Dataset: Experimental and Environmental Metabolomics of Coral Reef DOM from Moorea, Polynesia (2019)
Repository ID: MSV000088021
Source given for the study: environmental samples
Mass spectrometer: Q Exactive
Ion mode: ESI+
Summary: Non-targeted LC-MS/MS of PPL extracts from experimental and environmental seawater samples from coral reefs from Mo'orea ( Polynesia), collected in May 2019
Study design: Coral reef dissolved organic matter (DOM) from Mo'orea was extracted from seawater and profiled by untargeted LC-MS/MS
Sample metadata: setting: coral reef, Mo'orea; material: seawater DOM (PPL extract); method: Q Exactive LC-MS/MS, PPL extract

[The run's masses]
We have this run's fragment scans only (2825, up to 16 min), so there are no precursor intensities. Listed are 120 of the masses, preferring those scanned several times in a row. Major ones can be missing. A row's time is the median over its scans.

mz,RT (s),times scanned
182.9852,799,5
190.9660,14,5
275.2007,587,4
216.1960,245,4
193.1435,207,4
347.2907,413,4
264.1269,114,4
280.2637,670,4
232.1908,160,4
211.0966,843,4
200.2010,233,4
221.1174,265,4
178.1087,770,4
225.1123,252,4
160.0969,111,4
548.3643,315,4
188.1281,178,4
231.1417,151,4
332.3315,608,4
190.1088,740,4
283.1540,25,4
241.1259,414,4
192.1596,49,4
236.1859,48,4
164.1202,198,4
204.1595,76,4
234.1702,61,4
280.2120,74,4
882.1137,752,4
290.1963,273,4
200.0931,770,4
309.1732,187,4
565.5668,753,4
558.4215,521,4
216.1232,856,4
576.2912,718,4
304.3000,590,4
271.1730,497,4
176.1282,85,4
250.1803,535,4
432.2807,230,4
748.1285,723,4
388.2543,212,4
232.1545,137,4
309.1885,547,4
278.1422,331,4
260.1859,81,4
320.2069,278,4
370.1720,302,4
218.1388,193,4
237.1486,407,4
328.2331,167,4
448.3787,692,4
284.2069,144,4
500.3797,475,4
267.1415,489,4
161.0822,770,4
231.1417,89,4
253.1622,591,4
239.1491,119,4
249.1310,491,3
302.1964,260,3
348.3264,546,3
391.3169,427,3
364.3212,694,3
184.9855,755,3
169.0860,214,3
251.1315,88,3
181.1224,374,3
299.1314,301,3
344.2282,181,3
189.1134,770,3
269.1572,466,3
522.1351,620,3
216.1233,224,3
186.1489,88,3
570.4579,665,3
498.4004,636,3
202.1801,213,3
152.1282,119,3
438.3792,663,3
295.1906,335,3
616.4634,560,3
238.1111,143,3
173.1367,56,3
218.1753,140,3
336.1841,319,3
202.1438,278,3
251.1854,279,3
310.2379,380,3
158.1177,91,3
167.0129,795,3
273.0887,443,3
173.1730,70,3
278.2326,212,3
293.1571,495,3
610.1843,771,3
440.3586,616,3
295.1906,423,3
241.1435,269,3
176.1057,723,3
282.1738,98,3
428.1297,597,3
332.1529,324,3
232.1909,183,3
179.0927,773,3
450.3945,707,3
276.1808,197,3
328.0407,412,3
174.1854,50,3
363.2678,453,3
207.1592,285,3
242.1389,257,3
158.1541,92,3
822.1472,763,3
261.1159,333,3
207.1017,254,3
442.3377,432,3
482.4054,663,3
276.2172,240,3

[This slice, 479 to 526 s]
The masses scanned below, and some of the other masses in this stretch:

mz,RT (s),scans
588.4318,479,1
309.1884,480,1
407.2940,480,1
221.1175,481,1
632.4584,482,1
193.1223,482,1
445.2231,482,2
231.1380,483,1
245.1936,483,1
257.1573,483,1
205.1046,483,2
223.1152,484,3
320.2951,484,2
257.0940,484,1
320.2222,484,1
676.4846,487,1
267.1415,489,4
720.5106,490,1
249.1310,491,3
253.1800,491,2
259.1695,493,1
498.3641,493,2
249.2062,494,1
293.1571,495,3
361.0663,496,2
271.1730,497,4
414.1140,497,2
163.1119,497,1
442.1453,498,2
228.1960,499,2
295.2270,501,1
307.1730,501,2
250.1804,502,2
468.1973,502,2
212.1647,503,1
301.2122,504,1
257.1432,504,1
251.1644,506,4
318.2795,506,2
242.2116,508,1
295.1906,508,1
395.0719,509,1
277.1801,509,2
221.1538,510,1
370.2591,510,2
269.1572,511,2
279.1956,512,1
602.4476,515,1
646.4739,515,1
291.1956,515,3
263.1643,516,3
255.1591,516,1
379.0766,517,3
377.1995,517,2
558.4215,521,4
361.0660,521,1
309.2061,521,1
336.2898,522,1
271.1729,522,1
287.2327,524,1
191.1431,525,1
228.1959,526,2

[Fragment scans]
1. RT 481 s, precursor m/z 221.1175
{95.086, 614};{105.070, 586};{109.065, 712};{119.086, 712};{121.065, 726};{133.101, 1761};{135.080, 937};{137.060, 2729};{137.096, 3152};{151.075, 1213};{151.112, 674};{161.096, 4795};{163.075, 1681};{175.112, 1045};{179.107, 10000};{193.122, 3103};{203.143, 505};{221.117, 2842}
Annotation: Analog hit: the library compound | C=CCc1cc(OC)c(O)cc1C | [M+H]+ | delta +42.0106 | +C2H2O. So [M+H]+ of C13H16O3. The link is tentative.
Peaks:
- m/z 221.117 C13H17O3+ precursor
- m/z 193.122 C12H17O2+ (loss of CO)
- m/z 179.107 C11H15O2+ (loss of C2H2O)
- m/z 175.112 C12H15O+ (loss of CH2O2)
- m/z 163.075 C10H11O2+ (loss of C3H6O)
- m/z 161.096 C11H13O+ (loss of C2H4O2)
- m/z 151.112 C10H15O+ (loss of C3H2O2)
- m/z 151.075 C9H11O2+ (loss of C4H6O)
- m/z 137.096 C9H13O+ (loss of C4H4O2)
- m/z 137.060 C8H9O2+ (loss of C5H8O)
- m/z 135.080 C9H11O+ (loss of C4H6O2)
- m/z 133.101 C10H13+ (loss of C3H4O3)
- m/z 121.065 C8H9O+ (loss of C5H8O2)
- m/z 119.086 C9H11+ (loss of C4H6O3)
- m/z 109.065 C7H9O+ (loss of C6H8O2)
- m/z 105.070 C8H9+ (loss of C5H8O3)
- m/z 95.086 C7H11+ (loss of C6H6O3)

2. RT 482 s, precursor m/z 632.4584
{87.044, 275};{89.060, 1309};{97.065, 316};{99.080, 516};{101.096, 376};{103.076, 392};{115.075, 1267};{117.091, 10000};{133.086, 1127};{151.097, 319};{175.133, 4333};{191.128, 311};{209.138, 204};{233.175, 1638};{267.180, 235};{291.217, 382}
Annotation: C30H66NO12+; most likely C30H62O12 as [M+NH4]+. No structure assigned.
Peaks:
- m/z 233.175 C12H25O4+
- m/z 175.133 C9H19O3+
- m/z 133.086 C6H13O3+
- m/z 117.091 C6H13O2+
- m/z 115.075 C6H11O2+
- m/z 99.080 C6H11O+
- m/z 89.060 C4H9O2+
Structure candidates for C30H62O12 [M+NH4]+, most likely first:
- CC(CO)OCC(C)OCC(C)OCC(C)OCC(C)OCC(C)OCC(C)OCC(C)OCCOCCOCCO (in silico), p=9%
- COCCOCC(O)COC(C)COC(C)COC(C)COC(C)COC(C)COC(C)COC(C)COC(C)CO, p=3%
- other, p=88%

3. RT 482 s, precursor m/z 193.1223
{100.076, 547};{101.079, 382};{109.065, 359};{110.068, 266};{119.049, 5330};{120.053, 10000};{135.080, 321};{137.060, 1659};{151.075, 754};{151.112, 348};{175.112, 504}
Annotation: Composition C12H17O2+; not identified further.

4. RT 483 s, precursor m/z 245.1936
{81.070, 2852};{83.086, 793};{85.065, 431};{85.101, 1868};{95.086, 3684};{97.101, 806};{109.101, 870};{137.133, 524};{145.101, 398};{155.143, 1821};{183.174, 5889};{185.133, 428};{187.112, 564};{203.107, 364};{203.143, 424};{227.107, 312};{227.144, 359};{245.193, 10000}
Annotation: Best ion formula, uncertain: C14H29OS+.
Peaks:
- m/z 245.193 C14H29OS+ precursor
- m/z 183.174 C12H23O+ (loss of C2H6S)
- m/z 155.143 C10H19O+ (loss of C4H10S)
- m/z 137.133 C10H17+
- m/z 109.101 C8H13+
- m/z 97.101 C7H13+ (loss of C7H16OS)
- m/z 95.086 C7H11+
- m/z 85.101 C6H13+ (loss of C8H16OS)
- m/z 85.065 C5H9O+ (loss of C9H20S)
- m/z 83.086 C6H11+ (loss of C8H18OS)
- m/z 81.070 C6H9+
Structure candidates for C14H29OS [M]+, most likely first:
- CCCCCCCCCC(=O)CC[S+](C)C (in silico), p=16%
- other, p=84%

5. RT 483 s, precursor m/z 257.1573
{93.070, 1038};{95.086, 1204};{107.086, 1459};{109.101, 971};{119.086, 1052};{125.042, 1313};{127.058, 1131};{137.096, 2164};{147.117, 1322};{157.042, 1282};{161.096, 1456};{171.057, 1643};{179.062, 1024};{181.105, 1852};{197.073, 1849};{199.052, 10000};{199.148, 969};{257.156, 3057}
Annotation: Best ion formula, uncertain: C14H25O2S+. This scan alone may not settle the call.

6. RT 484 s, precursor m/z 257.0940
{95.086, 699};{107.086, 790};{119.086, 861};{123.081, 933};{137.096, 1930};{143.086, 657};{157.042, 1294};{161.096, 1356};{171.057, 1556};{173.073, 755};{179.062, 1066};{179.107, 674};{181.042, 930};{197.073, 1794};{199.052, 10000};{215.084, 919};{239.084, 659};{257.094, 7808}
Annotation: Best ion formula, uncertain: C14H18KO2+. Another ion of the same compound would help confirm this.
Peaks:
- m/z 257.094 C14H18KO2+ precursor
- m/z 239.084 C14H16KO+ (loss of H2O)
- m/z 215.084 C12H16KO+ (loss of C2H2O)
- m/z 199.052 C11H12KO+ (loss of C3H6O)
- m/z 197.073 C12H14K+ (loss of C2H4O2)
- m/z 181.042 C11H10K+ (loss of C3H8O2)
- m/z 179.107 C11H15O2+ (loss of C3H3K)
- m/z 173.073 C10H14K+ (loss of C4H4O2)
- m/z 171.057 C10H12K+ (loss of C4H6O2)
- m/z 161.096 C11H13O+ (loss of C3H5KO)
- m/z 157.042 C9H10K+ (loss of C5H8O2)
- m/z 143.086 C11H11+ (loss of C3H7KO2)
- m/z 137.096 C9H13O+ (loss of C5H5KO)
- m/z 119.086 C9H11+ (loss of C5H7KO2)
- m/z 107.086 C8H11+ (loss of C6H7KO2)
- m/z 95.086 C7H11+ (loss of C7H7KO2)

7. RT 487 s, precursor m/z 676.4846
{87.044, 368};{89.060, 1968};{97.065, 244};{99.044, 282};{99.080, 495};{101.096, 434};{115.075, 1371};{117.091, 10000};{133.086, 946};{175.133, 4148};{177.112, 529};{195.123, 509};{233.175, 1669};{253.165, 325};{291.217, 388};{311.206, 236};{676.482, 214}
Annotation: C32H70NO13+; most likely C32H66O13 as [M+NH4]+. No structure assigned. Likely class: Organooxygen compounds.
Peaks:
- m/z 676.482 C32H70NO13+ precursor
- m/z 233.175 C12H25O4+
- m/z 195.123 C8H19O5+
- m/z 177.112 C8H17O4+
- m/z 175.133 C9H19O3+
- m/z 133.086 C6H13O3+
- m/z 117.091 C6H13O2+
- m/z 115.075 C6H11O2+
- m/z 101.096 C6H13O+
- m/z 99.080 C6H11O+
- m/z 89.060 C4H9O2+
Structure candidates for C32H66O13 [M+NH4]+, most likely first:
- CC(CO)OCC(C)OCC(C)OCC(C)OCC(C)OCC(C)OCC(C)OCC(C)OCCOCCOCCOCCO (in silico), p=10%
- other, p=90%

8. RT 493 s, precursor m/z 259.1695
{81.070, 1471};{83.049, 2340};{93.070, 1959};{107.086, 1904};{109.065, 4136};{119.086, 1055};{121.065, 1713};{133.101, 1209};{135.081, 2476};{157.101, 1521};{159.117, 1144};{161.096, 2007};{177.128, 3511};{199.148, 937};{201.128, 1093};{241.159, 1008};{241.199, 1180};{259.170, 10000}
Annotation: Composition C17H23O2+; not identified further.
Peaks:
- m/z 259.170 C17H23O2+ precursor
- m/z 241.159 C17H21O+ (loss of H2O)
- m/z 201.128 C14H17O+ (loss of C3H6O)
- m/z 199.148 C15H19+ (loss of C2H4O2)
- m/z 177.128 C12H17O+ (loss of C5H6O)
- m/z 161.096 C11H13O+ (loss of C6H10O)
- m/z 159.117 C12H15+ (loss of C5H8O2)
- m/z 157.101 C12H13+ (loss of C5H10O2)
- m/z 135.081 C9H11O+ (loss of C8H12O)
- m/z 133.101 C10H13+ (loss of C7H10O2)
- m/z 121.065 C8H9O+ (loss of C9H14O)
- m/z 119.086 C9H11+ (loss of C8H12O2)
- m/z 109.065 C7H9O+ (loss of C10H14O)
- m/z 107.086 C8H11+ (loss of C9H12O2)
- m/z 93.070 C7H9+ (loss of C10H14O2)
- m/z 83.049 C5H7O+ (loss of C12H16O)
- m/z 81.070 C6H9+ (loss of C11H14O2)

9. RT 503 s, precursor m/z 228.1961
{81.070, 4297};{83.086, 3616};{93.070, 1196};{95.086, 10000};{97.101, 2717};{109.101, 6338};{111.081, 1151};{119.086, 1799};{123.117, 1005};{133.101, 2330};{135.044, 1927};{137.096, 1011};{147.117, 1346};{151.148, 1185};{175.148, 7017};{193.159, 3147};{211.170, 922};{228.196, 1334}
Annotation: Composition C13H26NO2+; not identified further. Likely class: Fatty Acyls.
Peaks:
- m/z 228.196 C13H26NO2+ precursor
- m/z 211.170 C13H23O2+ (loss of NH3)
- m/z 193.159 C13H21O+ (loss of H2O + NH3)
- m/z 175.148 C13H19+ (loss of 2 H2O + NH3)
- m/z 151.148 C11H19+ (loss of C2H7NO2)
- m/z 147.117 C11H15+
- m/z 133.101 C10H13+
- m/z 123.117 C9H15+ (loss of C4H11NO2)
- m/z 119.086 C9H11+
- m/z 111.081 C7H11O+ (loss of C6H15NO)
- m/z 109.101 C8H13+ (loss of C5H13NO2)
- m/z 97.101 C7H13+ (loss of C6H13NO2)
- m/z 95.086 C7H11+ (loss of C6H15NO2)
- m/z 93.070 C7H9+
- m/z 83.086 C6H11+ (loss of C7H15NO2)
- m/z 81.070 C6H9+ (loss of C7H17NO2)

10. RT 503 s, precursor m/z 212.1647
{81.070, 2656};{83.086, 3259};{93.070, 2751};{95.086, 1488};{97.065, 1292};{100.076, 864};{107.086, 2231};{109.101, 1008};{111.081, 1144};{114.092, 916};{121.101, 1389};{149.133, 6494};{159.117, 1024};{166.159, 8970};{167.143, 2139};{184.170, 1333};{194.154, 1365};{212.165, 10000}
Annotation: Composition C12H22NO2+; not identified further.
Peaks:
- m/z 212.165 C12H22NO2+ precursor
- m/z 194.154 C12H20NO+ (loss of H2O)
- m/z 184.170 C11H22NO+ (loss of CO)
- m/z 167.143 C11H19O+ (loss of CH3NO)
- m/z 166.159 C11H20N+ (loss of CH2O2)
- m/z 159.117 C12H15+ (loss of 2 H2O + NH3)
- m/z 149.133 C11H17+ (loss of CH5NO2)
- m/z 114.092 C6H12NO+ (loss of C6H10O)
- m/z 111.081 C7H11O+ (loss of C5H11NO)
- m/z 109.101 C8H13+ (loss of C4H9NO2)
- m/z 107.086 C8H11+ (loss of C4H11NO2)
- m/z 100.076 C5H10NO+ (loss of C7H12O)
- m/z 97.065 C6H9O+ (loss of C6H13NO)
- m/z 95.086 C7H11+ (loss of C5H11NO2)
- m/z 93.070 C7H9+ (loss of C5H13NO2)
- m/z 83.086 C6H11+ (loss of C6H11NO2)
- m/z 81.070 C6H9+ (loss of C6H13NO2)

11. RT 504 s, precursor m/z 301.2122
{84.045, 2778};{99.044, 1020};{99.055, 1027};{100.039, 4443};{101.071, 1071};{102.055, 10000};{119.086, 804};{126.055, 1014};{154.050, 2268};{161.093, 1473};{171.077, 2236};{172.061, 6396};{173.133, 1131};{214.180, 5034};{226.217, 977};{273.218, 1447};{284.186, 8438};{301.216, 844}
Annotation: C15H29N2O4+; most likely C15H28N2O4 as [M+H]+. No structure assigned.
Peaks:
- m/z 284.186 C15H26NO4+ (loss of NH3)
- m/z 273.218 C14H29N2O3+ (loss of CO)
- m/z 226.217 C14H28NO+ (loss of CHNO3)
- m/z 214.180 C12H24NO2+ (loss of C3H5NO2)
- m/z 173.133 C13H17+
- m/z 172.061 C7H10NO4+ (loss of C8H19N)
- m/z 171.077 C7H11N2O3+ (loss of C8H18O)
- m/z 161.093 C6H13N2O3+ (loss of C9H16O)
- m/z 154.050 C7H8NO3+
- m/z 126.055 C6H8NO2+ (loss of C9H21NO2)
- m/z 119.086 C9H11+
- m/z 102.055 C4H8NO2+ (loss of C11H21NO2)
- m/z 101.071 C4H9N2O+
- m/z 100.039 C4H6NO2+
- m/z 99.055 C4H7N2O+
- m/z 99.044 C5H7O2+
- m/z 84.045 C4H6NO+

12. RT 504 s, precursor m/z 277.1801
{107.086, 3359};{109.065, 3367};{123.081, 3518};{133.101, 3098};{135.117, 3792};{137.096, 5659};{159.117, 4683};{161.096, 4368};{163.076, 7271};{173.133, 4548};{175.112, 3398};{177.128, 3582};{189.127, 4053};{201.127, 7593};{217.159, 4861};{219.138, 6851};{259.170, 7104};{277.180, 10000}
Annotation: Composition C17H25O3+; not identified further.
Peaks:
- m/z 277.180 C17H25O3+ precursor
- m/z 259.170 C17H23O2+ (loss of H2O)
- m/z 219.138 C14H19O2+ (loss of C3H6O)
- m/z 217.159 C15H21O+ (loss of C2H4O2)
- m/z 201.127 C14H17O+ (loss of C3H8O2)
- m/z 189.127 C13H17O+ (loss of C4H8O2)
- m/z 177.128 C12H17O+ (loss of C5H8O2)
- m/z 175.112 C12H15O+ (loss of C5H10O2)
- m/z 173.133 C13H17+ (loss of C4H8O3)
- m/z 163.076 C10H11O2+ (loss of C7H14O)
- m/z 161.096 C11H13O+ (loss of C6H12O2)
- m/z 159.117 C12H15+ (loss of C5H10O3)
- m/z 137.096 C9H13O+ (loss of C8H12O2)
- m/z 135.117 C10H15+ (loss of C7H10O3)
- m/z 133.101 C10H13+ (loss of C7H12O3)
- m/z 109.065 C7H9O+ (loss of C10H16O2)
- m/z 107.086 C8H11+ (loss of C9H14O3)

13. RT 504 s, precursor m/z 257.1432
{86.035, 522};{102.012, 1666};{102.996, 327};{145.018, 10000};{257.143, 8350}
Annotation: C11H21N4OS+; most likely C11H20N4OS as [M+H]+. No structure assigned.

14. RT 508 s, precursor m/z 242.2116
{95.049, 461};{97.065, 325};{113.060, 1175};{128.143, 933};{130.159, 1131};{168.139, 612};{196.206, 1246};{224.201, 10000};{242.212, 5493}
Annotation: C14H28NO2+; most likely C14H27NO2 as [M+H]+. No structure assigned.
Peaks:
- m/z 242.212 C14H28NO2+ precursor
- m/z 224.201 C14H26NO+ (loss of H2O)
- m/z 196.206 C13H26N+ (loss of CH2O2)
- m/z 168.139 C10H18NO+ (loss of C4H10O)
- m/z 130.159 C8H20N+ (loss of C6H8O2)
- m/z 128.143 C8H18N+ (loss of C6H10O2)
- m/z 113.060 C6H9O2+ (loss of C8H19N)
- m/z 95.049 C6H7O+

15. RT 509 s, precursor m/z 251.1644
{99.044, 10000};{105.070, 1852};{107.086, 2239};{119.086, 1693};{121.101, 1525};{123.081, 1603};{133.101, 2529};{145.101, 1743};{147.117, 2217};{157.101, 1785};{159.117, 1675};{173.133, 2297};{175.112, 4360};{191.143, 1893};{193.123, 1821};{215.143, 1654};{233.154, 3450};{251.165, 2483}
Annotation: Composition C15H23O3+; not identified further.
Peaks:
- m/z 251.165 C15H23O3+ precursor
- m/z 233.154 C15H21O2+ (loss of H2O)
- m/z 215.143 C15H19O+ (loss of 2 H2O)
- m/z 193.123 C12H17O2+ (loss of C3H6O)
- m/z 191.143 C13H19O+ (loss of C2H4O2)
- m/z 175.112 C12H15O+ (loss of C3H8O2)
- m/z 173.133 C13H17+ (loss of C2H6O3)
- m/z 159.117 C12H15+ (loss of C3H8O3)
- m/z 157.101 C12H13+
- m/z 147.117 C11H15+ (loss of C4H8O3)
- m/z 145.101 C11H13+ (loss of C4H10O3)
- m/z 133.101 C10H13+ (loss of C5H10O3)
- m/z 119.086 C9H11+ (loss of C6H12O3)
- m/z 107.086 C8H11+ (loss of C7H12O3)
- m/z 105.070 C8H9+ (loss of C7H14O3)
- m/z 99.044 C5H7O2+ (loss of C10H16O)

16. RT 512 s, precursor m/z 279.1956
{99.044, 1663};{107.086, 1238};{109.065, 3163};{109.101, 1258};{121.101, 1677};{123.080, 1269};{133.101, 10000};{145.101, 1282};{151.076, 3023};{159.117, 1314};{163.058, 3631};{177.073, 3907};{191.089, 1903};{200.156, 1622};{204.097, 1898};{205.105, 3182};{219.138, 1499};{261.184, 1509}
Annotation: Composition C17H27O3+; not identified further.
Peaks:
- m/z 219.138 C14H19O2+ (loss of C3H8O)
- m/z 200.156 C15H20+•
- m/z 159.117 C12H15+ (loss of C5H12O3)
- m/z 151.076 C9H11O2+ (loss of C8H16O)
- m/z 145.101 C11H13+ (loss of C6H14O3)
- m/z 133.101 C10H13+ (loss of C7H14O3)
- m/z 109.101 C8H13+ (loss of C9H14O3)
- m/z 109.065 C7H9O+ (loss of C10H18O2)
- m/z 107.086 C8H11+ (loss of C9H16O3)
- m/z 99.044 C5H7O2+ (loss of C12H20O)

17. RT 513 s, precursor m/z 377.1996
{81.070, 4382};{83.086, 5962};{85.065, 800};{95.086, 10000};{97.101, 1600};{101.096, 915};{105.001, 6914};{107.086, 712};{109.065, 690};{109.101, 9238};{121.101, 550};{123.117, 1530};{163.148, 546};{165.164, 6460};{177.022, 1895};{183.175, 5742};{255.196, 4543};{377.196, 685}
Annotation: Formula candidates: C18H33O6S+ 0.41. By mass alone: 165.164 C12H21+, 163.148 C12H19+, 123.117 C9H15+, 109.101 C8H13+, 109.065 C7H9O+, 107.086 C8H11+, 101.096 C6H13O+, 97.101 C7H13+, 95.086 C7H11+, 85.065 C5H9O+, 83.086 C6H11+, 81.070 C6H9+.

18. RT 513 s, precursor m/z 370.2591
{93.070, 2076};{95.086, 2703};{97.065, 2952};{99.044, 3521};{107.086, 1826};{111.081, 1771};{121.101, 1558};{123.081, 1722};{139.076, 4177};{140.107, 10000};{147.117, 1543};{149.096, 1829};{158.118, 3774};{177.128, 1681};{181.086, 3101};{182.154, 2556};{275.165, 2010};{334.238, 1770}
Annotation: Composition C20H36NO5+; not identified further.
Peaks:
- m/z 334.238 C20H32NO3+ (loss of 2 H2O)
- m/z 275.165 C17H23O3+
- m/z 182.154 C11H20NO+ (loss of C9H16O4)
- m/z 181.086 C10H13O3+ (loss of C10H23NO2)
- m/z 177.128 C12H17O+ (loss of C8H19NO4)
- m/z 158.118 C8H16NO2+
- m/z 149.096 C10H13O+
- m/z 147.117 C11H15+
- m/z 139.076 C8H11O2+
- m/z 111.081 C7H11O+
- m/z 107.086 C8H11+
- m/z 99.044 C5H7O2+
- m/z 97.065 C6H9O+
- m/z 95.086 C7H11+
- m/z 93.070 C7H9+

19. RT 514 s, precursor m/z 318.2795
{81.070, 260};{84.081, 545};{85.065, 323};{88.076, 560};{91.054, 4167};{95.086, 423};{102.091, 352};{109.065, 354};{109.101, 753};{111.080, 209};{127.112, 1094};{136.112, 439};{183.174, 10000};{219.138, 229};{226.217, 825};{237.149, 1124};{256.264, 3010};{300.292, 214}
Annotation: Formula candidates: C21H36NO+ 0.77. Top candidate: [M+H]+ of C21H35NO. If C21H36NO+: peaks explained: 226.217 C14H28NO+, 183.174 C12H23O+, 136.112 C9H14N+, 127.112 C8H15O+, 109.101 C8H13+, 95.086 C7H11+, 91.054 C7H7+, 88.076 C4H10NO+, 84.081 C5H10N+.

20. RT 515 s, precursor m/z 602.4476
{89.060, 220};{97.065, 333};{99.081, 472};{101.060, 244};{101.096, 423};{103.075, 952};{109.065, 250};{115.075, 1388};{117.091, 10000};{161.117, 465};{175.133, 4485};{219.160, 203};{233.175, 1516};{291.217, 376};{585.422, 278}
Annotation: C29H64NO11+; most likely C29H60O11 as [M+NH4]+. No structure assigned.
Peaks:
- m/z 233.175 C12H25O4+
- m/z 175.133 C9H19O3+
- m/z 161.117 C8H17O3+
- m/z 117.091 C6H13O2+
- m/z 115.075 C6H11O2+
- m/z 103.075 C5H11O2+
- m/z 101.096 C6H13O+
- m/z 99.081 C6H11O+

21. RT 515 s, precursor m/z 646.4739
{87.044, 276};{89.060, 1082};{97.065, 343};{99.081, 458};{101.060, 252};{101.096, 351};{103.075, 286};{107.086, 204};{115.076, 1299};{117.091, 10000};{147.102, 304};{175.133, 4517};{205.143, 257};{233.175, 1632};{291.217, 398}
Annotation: Best ion formula, uncertain: C31H68NO12+. This spectrum alone may not be enough to confirm it.
Peaks:
- m/z 233.175 C12H25O4+
- m/z 175.133 C9H19O3+
- m/z 117.091 C6H13O2+
- m/z 115.076 C6H11O2+
- m/z 99.081 C6H11O+
- m/z 89.060 C4H9O2+

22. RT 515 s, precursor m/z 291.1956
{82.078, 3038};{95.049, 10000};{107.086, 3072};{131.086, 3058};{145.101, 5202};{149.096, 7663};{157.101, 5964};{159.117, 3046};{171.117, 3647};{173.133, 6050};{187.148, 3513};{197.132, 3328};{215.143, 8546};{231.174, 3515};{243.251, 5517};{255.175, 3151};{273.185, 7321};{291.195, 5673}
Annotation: Composition C18H27O3+; not identified further.
Peaks:
- m/z 291.195 C18H27O3+ precursor
- m/z 273.185 C18H25O2+ (loss of H2O)
- m/z 255.175 C18H23O+ (loss of 2 H2O)
- m/z 231.174 C16H23O+ (loss of C2H4O2)
- m/z 215.143 C15H19O+ (loss of C3H8O2)
- m/z 197.132 C15H17+
- m/z 187.148 C14H19+ (loss of C4H8O3)
- m/z 173.133 C13H17+ (loss of C5H10O3)
- m/z 171.117 C13H15+ (loss of C5H12O3)
- m/z 159.117 C12H15+ (loss of C6H12O3)
- m/z 157.101 C12H13+ (loss of C6H14O3)
- m/z 149.096 C10H13O+ (loss of C8H14O2)
- m/z 145.101 C11H13+ (loss of C7H14O3)
- m/z 131.086 C10H11+ (loss of C8H16O3)
- m/z 107.086 C8H11+ (loss of C10H16O3)
- m/z 95.049 C6H7O+ (loss of C12H20O2)

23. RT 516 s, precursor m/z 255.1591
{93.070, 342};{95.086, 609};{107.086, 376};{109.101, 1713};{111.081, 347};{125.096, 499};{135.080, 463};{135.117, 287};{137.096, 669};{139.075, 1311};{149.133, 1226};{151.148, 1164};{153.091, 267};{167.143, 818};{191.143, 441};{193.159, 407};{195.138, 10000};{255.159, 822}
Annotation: Composition C14H23O4+; not identified further.
Peaks:
- m/z 255.159 C14H23O4+ precursor
- m/z 195.138 C12H19O2+ (loss of C2H4O2)
- m/z 193.159 C13H21O+ (loss of CH2O3)
- m/z 191.143 C13H19O+ (loss of CH2O2 + H2O)
- m/z 167.143 C11H19O+ (loss of C3H4O3)
- m/z 151.148 C11H19+ (loss of C3H4O4)
- m/z 149.133 C11H17+ (loss of C3H6O4)
- m/z 139.075 C8H11O2+ (loss of C6H12O2)
- m/z 137.096 C9H13O+ (loss of C5H10O3)
- m/z 135.080 C9H11O+ (loss of C5H12O3)
- m/z 125.096 C8H13O+ (loss of C6H10O3)
- m/z 109.101 C8H13+ (loss of C6H10O4)
- m/z 95.086 C7H11+ (loss of C7H12O4)

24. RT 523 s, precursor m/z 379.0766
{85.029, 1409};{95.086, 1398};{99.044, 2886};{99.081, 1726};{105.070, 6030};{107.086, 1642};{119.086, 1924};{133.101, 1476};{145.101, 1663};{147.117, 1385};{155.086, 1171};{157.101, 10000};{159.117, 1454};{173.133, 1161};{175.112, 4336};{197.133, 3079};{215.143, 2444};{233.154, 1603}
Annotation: By mass alone: 173.133 C13H17+, 159.117 C12H15+, 157.101 C12H13+, 155.086 C12H11+, 147.117 C11H15+, 145.101 C11H13+, 133.101 C10H13+, 119.086 C9H11+, 107.086 C8H11+, 105.070 C8H9+, 99.081 C6H11O+, 99.044 C5H7O2+, 95.086 C7H11+, 85.029 C4H5O2+.

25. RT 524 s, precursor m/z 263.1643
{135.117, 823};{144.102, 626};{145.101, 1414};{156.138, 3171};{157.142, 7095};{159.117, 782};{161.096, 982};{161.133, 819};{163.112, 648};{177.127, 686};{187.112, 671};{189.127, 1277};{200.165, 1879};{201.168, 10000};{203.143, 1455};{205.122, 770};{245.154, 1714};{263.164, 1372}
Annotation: Composition C16H23O3+; not identified further. Much of the strong signal is not assigned to this ion.

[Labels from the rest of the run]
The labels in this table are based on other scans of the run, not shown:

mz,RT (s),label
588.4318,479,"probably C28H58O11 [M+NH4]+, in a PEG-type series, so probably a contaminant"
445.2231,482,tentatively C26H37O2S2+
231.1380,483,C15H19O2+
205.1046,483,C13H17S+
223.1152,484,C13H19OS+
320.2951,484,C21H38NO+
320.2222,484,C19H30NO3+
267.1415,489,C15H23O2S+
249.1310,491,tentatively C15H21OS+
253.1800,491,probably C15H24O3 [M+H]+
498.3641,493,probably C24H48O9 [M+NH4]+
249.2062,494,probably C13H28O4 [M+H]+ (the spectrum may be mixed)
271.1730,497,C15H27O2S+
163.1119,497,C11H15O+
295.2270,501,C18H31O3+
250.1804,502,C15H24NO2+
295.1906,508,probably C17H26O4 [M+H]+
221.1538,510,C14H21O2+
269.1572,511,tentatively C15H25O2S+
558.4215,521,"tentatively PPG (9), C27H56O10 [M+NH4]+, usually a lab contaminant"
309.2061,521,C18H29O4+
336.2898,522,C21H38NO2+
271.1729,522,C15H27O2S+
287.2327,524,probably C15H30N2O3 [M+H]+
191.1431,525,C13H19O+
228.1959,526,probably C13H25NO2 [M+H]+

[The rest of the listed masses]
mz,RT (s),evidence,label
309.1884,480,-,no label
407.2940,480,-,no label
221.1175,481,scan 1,probably C13H16O3 [M+H]+
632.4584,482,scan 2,"probably C30H62O12 [M+NH4]+, in a PEG-type series, so probably a contaminant"
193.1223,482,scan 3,probably C12H17O2+
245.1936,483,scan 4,tentatively C14H29OS+
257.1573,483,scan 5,tentatively C14H25O2S+
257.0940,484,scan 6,tentatively C14H18KO2+
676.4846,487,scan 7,"probably C32H66O13 [M+NH4]+, in a PEG-type series, so probably a contaminant"
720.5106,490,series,"likely an ethoxylated polymer, one of a series 44.026 Da apart in neutral mass"
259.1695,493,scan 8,C17H23O2+
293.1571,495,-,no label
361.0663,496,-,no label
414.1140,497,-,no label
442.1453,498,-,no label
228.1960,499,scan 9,C13H26NO2+
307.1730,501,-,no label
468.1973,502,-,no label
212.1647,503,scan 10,C12H22NO2+
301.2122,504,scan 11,probably C15H28N2O4 [M+H]+
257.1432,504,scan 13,probably C11H20N4OS [M+H]+
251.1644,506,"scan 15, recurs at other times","C15H23O3+ (perhaps background, or a peak's tail)"
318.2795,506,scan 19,no label
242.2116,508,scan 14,probably C14H27NO2 [M+H]+
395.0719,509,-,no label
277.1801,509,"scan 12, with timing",probably [M+H-H2O]+ of the molecule that gives 295.1906 (C17H26O4)
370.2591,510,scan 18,C20H36NO5+
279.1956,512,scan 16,C17H27O3+
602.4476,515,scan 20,probably C29H60O11 [M+NH4]+
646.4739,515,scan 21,tentatively C31H68NO12+
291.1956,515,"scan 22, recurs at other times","C18H27O3+ (perhaps background, or a peak's tail)"
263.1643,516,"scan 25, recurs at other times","probably C16H23O3+ (the spectrum may be mixed) (perhaps background, or a peak's tail)"
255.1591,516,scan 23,C14H23O4+
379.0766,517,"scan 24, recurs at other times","no label (perhaps background, or a peak's tail)"
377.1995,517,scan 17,no label
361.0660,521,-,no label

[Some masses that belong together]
- At 508 s, 2 masses probably come from one molecule, C17H26O4: 295.1906 [M+H]+ and 277.1801 [M+H-H2O]+.